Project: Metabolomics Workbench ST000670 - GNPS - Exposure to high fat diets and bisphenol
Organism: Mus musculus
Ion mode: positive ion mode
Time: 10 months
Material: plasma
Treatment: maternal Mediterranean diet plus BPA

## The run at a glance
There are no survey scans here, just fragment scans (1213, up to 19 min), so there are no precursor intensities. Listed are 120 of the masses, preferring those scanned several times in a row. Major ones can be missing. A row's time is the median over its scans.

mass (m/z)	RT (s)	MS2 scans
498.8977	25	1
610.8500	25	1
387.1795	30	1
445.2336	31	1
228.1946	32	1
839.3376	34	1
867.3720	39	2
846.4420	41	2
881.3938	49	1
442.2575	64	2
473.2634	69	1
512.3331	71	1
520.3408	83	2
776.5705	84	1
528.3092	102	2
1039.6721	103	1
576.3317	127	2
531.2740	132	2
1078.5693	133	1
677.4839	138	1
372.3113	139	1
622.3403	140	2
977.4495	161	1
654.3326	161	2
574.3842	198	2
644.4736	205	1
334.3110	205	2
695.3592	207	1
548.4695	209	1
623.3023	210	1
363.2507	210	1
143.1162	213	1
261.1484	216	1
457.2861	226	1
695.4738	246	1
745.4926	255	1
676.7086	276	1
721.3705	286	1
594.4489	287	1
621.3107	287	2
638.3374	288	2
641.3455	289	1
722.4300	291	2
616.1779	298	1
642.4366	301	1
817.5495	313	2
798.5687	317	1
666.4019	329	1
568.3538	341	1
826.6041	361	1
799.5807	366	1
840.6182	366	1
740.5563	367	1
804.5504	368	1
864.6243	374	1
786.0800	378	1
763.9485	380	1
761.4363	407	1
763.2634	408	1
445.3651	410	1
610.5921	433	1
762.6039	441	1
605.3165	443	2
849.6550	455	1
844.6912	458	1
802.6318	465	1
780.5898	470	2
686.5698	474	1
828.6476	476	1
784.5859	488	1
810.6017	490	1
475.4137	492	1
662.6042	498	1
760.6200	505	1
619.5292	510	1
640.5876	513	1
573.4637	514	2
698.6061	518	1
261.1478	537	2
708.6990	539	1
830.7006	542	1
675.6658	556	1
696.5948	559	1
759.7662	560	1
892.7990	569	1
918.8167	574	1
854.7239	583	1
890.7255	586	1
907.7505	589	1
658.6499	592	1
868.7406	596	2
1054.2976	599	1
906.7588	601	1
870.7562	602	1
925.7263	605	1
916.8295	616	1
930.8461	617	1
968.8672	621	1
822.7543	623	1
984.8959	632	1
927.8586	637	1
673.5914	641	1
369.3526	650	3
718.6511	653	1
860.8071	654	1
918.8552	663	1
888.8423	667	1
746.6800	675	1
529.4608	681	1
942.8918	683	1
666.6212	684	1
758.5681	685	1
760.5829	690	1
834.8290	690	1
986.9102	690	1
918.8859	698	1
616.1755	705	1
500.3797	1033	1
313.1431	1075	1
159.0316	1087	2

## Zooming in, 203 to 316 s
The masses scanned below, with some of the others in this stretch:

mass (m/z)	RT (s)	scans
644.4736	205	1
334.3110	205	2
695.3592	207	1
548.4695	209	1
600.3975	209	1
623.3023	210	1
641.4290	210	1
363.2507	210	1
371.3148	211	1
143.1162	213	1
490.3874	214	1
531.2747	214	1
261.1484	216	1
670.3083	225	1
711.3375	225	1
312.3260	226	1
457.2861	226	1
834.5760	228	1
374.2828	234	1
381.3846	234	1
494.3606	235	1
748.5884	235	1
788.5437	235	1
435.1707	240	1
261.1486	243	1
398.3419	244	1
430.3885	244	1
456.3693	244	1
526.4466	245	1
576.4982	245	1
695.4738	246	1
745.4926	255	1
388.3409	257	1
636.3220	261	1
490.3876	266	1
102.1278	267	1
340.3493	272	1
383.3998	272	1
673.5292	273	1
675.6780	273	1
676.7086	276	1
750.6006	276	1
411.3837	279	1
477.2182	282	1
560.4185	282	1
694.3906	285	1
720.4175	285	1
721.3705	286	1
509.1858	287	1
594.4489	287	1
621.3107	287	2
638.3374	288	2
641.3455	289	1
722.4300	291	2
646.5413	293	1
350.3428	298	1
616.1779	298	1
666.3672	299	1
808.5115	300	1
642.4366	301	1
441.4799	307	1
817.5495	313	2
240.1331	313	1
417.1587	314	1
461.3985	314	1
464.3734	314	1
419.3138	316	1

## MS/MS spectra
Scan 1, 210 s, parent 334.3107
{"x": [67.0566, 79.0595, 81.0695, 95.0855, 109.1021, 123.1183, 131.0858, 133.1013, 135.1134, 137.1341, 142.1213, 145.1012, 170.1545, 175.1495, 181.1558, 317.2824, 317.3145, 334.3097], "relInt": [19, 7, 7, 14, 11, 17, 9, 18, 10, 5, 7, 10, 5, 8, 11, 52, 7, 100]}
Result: The ion is C22H40NO+. (p = 0.99).
Annotated peaks: 334.3097 precursor; 317.2824 C22H37O+; 170.1545 C10H20NO+; 145.1012 C11H13+; 133.1013 C10H13+; 131.0858 C10H11+; 109.1021 C8H13+; 95.0855 C7H11+; 81.0695 C6H9+

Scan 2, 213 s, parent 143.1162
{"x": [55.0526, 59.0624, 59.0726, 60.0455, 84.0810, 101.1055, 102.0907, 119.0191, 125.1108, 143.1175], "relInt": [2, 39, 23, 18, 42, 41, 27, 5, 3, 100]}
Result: Mass differences fit C2H2O to 101.1055. Low-mass fragments fit 84.0810 C5H10N+. Commonly read as 84.0810 (lysine or pipecolate immonium), though other structures fit.

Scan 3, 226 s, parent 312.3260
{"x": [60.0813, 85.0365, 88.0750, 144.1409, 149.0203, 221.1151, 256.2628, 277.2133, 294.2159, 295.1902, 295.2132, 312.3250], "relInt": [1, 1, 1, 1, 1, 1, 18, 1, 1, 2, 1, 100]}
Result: Ion C20H42NO+, likely [M+H]+ of C20H41NO; structure open. (p = 0.95).
Annotated peaks: 312.3250 precursor; 256.2628 C16H34NO+; 88.0750 C4H10NO+

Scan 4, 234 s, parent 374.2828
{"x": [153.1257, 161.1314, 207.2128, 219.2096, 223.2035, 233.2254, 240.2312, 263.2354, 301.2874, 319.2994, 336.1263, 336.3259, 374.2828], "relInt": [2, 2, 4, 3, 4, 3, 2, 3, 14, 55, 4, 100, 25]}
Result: Tentative composition C22H41KNO+. Another ion of the same compound would help confirm this. Some main peaks are unassigned, so the spectrum may be mixed.

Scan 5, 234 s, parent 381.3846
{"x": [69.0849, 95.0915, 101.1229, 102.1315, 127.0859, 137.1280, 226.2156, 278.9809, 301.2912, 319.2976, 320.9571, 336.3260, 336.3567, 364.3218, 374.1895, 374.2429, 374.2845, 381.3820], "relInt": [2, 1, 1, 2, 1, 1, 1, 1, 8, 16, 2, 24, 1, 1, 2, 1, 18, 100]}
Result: The ion is C24H49N2O+. A better scan would help confirm this.

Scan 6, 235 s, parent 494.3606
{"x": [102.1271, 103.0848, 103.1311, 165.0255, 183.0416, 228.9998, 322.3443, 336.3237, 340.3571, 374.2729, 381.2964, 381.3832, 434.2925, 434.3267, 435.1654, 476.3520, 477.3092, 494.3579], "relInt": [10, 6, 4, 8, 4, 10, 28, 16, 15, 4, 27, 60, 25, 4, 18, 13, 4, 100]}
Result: Tentative composition C25H53NO6P+. A better scan would help confirm this.

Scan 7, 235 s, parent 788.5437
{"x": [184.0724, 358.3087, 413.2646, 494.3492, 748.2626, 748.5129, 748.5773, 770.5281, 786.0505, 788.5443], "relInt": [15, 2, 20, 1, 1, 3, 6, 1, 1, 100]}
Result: Tentative composition C42H79NO10P+. (p = 0.72).
Annotated peaks: 788.5443 precursor; 770.5281 C42H77NO9P+; 748.5129 C39H75NO10P+; 413.2646 C19H42O7P+; 358.3087 C24H40NO+; 184.0724 C5H15NO4P+

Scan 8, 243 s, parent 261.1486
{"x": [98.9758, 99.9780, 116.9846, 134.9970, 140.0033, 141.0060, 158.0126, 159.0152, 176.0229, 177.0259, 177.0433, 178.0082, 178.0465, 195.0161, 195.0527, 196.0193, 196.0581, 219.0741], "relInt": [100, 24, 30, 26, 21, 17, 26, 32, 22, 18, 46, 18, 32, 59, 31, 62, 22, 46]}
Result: Tentative composition C16H21O3+. Another ion of the same compound would help confirm this.

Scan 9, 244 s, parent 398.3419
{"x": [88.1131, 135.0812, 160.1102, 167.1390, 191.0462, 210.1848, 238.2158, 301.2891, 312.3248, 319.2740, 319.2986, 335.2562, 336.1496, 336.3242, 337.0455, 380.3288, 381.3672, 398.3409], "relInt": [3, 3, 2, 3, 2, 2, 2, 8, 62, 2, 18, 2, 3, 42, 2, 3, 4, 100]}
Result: Tentative composition C27H44NO+.

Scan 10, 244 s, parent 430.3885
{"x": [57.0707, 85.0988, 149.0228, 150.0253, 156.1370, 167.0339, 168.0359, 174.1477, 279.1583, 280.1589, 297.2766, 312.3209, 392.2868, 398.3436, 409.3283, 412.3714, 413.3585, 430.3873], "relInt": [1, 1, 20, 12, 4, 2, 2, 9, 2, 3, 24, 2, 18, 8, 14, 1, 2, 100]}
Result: Ion C25H52NO4+, likely [M+H]+ of C25H51NO4; structure open.

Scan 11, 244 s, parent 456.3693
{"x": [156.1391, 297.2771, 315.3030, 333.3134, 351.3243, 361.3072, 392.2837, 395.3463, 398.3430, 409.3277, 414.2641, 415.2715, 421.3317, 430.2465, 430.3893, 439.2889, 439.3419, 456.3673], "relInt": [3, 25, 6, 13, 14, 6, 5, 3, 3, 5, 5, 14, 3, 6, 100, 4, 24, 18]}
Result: Tentative composition C26H50NO5+. A better scan would help confirm this. Some main peaks are unassigned, so the spectrum may be mixed.

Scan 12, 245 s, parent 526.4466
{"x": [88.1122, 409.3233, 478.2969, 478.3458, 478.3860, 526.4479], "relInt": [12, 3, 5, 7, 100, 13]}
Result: Formula candidates: C31H60NO5+, score 0.80. Low-mass fragments fit 88.1122 C5H14N+.

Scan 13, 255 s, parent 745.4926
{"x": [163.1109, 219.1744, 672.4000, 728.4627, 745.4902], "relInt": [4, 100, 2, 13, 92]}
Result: Tentatively CC(C)(C)c1cc(Cn2c(=O)n(Cc3cc(C(C)(C)C)c(O)c(C(C)(C)C)c3)c(=O)n(Cc3cc(C(C)(C)C)c(O)c(C(C)(C)C)c3)c2=O)ccc1O (C44H61N3O6, [M+NH4]+). (p = 0.67). Class: Benzene and substituted derivatives.
Annotated peaks: 745.4902 precursor; 728.4627 C44H62N3O6+; 219.1744 C15H23O+
Possible structures for C44H61N3O6 [M+NH4]+ (probability): CC(C)(C)c1cc(Cn2c(=O)n(Cc3cc(C(C)(C)C)c(O)c(C(C)(C)C)c3)c(=O)n(Cc3cc(C(C)(C)C)c(O)c(C(C)(C)C)c3)c2=O)ccc1O: 0.67; not listed: 0.33

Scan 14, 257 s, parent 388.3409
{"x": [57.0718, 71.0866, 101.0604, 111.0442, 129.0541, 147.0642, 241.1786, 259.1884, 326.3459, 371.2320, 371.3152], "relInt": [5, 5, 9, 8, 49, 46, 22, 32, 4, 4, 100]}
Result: [M+NH4]+ of C22H42O4, probably Di(2-ethylhexyl) adipate, CCCCC(CC)COC(=O)CCCCC(=O)OCC(CC)CCCC. (p = 0.85). Class: Fatty Acyls.
Annotated peaks: 371.3152 C22H43O4+; 259.1884 C14H27O4+ (piece *OC(=O)CCCCC(=O)OCC(CC)CCCC); 147.0642 C6H11O4+; 129.0541 C6H9O3+; 111.0442 C6H7O2+; 101.0604 C5H9O2+; 71.0866 C5H11+
Possible structures for C22H42O4 [M+NH4]+ (probability): Di(2-ethylhexyl) adipate, CCCCC(CC)COC(=O)CCCCC(=O)OCC(CC)CCCC: 0.85; Dioctyl adipate, CCCCCCCCOC(=O)CCCCC(=O)OCCCCCCCC: 0.07; not listed: 0.08

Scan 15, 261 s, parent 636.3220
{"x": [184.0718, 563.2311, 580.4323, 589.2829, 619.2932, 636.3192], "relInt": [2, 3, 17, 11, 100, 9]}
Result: Formula candidates: C29H50NO14+, score 0.33; C33H50NO9S+, score 0.15; C36H46NO9+, score 0.10. Mass differences fit NH3 to 619.2932.

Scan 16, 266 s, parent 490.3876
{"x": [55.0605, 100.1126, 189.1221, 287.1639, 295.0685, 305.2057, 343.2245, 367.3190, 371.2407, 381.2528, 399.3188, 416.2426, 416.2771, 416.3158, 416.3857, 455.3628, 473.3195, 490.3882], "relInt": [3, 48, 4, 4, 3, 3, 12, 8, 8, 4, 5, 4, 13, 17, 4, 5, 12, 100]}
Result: Tentative composition C30H52NO4+. A better scan would help confirm this. (p = 0.84).
Annotated peaks: 490.3882 precursor; 416.3158 C26H42NO3+; 367.3190 C23H43O3+; 100.1126 C6H14N+

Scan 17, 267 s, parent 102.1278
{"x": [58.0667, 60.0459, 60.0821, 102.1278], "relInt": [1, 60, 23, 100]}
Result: Tentative composition C6H16N+.

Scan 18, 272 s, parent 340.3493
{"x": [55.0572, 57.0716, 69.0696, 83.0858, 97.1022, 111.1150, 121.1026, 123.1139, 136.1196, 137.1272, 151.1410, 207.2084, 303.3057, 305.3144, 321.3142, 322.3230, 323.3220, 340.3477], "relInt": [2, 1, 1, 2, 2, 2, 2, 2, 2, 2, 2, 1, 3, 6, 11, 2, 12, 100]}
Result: Mass differences fit NH3 to 323.3220. Low-mass fragments fit 97.1022 C7H13+, 83.0858 C6H11+, 69.0696 C5H9+.

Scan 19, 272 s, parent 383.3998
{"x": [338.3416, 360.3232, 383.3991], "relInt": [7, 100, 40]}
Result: The ion is C24H51N2O+. A better scan would help confirm this. Some main peaks are unassigned, so the spectrum may be mixed.

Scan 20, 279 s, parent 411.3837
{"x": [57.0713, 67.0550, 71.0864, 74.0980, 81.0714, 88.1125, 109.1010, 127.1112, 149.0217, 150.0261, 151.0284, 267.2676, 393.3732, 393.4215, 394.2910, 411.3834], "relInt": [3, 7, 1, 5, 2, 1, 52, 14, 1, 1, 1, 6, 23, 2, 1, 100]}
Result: The ion is C26H51O3+. (p = 1.00).
Annotated peaks: 411.3834 precursor; 393.3732 C26H49O2+; 267.2676 C18H35O+; 127.1112 C8H15O+; 109.1010 C8H13+; 67.0550 C5H7+

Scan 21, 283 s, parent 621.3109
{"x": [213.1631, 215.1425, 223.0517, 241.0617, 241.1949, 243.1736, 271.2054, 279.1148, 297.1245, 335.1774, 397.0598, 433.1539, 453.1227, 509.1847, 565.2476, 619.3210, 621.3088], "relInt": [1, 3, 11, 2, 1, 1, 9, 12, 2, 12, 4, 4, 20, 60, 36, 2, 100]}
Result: Ion C33H51O7P2+, likely [M+H]+ of C33H50O7P2; structure open. (p = 0.95).
Annotated peaks: 621.3088 precursor; 565.2476 C29H43O7P2+; 509.1847 C25H35O7P2+; 453.1227 C21H27O7P2+; 433.1539 C19H31O7P2+; 397.0598 C17H19O7P2+; 271.2054 C19H27O+; 223.0517 C11H12O3P+; 215.1425 C15H19O+

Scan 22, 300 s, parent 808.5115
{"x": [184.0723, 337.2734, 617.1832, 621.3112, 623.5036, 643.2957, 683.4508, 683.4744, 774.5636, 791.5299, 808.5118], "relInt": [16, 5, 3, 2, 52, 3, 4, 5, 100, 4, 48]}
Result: [M+H]+ of PS 38:6, C44H74NO10P (rule-based lipid annotation). Sum composition; the individual chains are not resolved.
Annotated peaks: 808.5118 precursor; 337.2734 C21H37O3+

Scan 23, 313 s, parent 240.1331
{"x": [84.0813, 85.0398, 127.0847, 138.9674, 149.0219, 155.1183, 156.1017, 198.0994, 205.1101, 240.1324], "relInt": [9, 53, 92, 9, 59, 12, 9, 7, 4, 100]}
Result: Low-mass fragments fit 85.0398 C3H5N2O+, 84.0813 C5H10N+.

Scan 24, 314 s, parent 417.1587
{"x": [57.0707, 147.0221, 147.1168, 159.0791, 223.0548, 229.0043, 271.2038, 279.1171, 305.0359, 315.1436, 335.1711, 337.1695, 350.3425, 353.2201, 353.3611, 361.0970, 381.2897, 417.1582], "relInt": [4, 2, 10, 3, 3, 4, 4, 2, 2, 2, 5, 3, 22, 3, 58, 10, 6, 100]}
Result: Mass differences fit C4H8 to 361.0970. Low-mass fragments fit 147.1168 C11H15+, 57.0707 C4H9+.

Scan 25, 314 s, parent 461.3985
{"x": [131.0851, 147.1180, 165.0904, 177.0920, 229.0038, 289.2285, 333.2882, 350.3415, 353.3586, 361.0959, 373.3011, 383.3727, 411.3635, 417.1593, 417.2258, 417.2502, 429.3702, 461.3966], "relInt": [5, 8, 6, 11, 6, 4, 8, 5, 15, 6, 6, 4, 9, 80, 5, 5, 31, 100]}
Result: Tentative composition C30H53O3+.

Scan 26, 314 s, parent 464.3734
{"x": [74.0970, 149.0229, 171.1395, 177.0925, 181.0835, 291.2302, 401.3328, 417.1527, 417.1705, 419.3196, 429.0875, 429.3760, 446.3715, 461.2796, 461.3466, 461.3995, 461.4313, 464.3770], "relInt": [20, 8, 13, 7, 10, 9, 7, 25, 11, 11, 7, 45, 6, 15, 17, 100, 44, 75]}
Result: Tentative composition C28H50NO4+. A better scan would help confirm this. Some main peaks are unassigned, so the spectrum may be mixed.

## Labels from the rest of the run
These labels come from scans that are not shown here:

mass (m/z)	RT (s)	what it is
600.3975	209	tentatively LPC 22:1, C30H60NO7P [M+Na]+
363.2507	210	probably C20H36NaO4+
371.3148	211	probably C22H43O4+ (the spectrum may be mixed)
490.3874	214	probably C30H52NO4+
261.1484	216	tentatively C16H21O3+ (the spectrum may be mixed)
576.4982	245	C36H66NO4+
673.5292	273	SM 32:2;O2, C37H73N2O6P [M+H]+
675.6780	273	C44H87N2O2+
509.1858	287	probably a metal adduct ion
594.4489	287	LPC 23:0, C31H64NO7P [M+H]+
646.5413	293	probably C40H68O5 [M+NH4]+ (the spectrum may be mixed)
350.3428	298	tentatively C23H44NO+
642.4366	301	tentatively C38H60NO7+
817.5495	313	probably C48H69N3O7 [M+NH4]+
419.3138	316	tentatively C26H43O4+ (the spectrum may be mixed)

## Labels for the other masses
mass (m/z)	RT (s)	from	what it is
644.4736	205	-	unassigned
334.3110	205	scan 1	C22H40NO+
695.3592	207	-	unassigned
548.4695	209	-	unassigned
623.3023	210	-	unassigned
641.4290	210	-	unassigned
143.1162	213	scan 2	unassigned
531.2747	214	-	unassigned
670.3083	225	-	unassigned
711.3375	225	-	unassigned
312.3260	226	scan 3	probably C20H41NO [M+H]+
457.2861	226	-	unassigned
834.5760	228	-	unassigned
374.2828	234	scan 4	tentatively C22H41KNO+ (the spectrum may be mixed)
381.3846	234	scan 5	probably C24H49N2O+
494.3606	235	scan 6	tentatively C25H53NO6P+
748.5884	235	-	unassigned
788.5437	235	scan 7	tentatively C42H79NO10P+
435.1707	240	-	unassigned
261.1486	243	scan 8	tentatively C16H21O3+
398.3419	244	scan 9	tentatively C27H44NO+
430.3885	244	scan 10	probably C25H51NO4 [M+H]+
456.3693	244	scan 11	tentatively C26H50NO5+ (the spectrum may be mixed)
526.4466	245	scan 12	unassigned
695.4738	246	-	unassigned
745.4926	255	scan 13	tentatively CC(C)(C)c1cc(Cn2c(=O)n(Cc3cc(C(C)(C)C)c(O)c(C(C)(C)C)c3)c(=O)n(Cc3cc(C(C)(C)C)c(O)c(C(C)(C)C)c3)c2=O)ccc1O, C44H61N3O6 [M+NH4]+, usually a lab contaminant
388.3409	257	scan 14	likely Di(2-ethylhexyl) adipate, C22H42O4 [M+NH4]+, usually a lab contaminant
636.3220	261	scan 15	unassigned
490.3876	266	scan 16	tentatively C30H52NO4+
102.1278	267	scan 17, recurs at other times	tentatively C6H16N+ (perhaps background, or a peak's tail)
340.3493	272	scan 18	unassigned
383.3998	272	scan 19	probably C24H51N2O+ (the spectrum may be mixed)
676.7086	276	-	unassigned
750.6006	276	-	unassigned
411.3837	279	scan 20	C26H51O3+
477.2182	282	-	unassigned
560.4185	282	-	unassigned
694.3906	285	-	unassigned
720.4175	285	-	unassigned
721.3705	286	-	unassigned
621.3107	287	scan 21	probably C33H50O7P2 [M+H]+
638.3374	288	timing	probably [M+NH4]+ of the molecule that gives 621.3107 (C33H50O7P2)
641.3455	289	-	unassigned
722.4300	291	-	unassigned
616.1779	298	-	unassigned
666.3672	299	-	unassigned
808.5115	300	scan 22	PS 38:6, C44H74NO10P [M+H]+
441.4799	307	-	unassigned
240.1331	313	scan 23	unassigned
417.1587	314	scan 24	unassigned
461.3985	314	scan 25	tentatively C30H53O3+
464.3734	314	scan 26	tentatively C28H50NO4+ (the spectrum may be mixed)

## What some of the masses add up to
- At 287 s, 2 masses probably come from one molecule, C33H50O7P2: 621.3107 [M+H]+ and 638.3374 [M+NH4]+.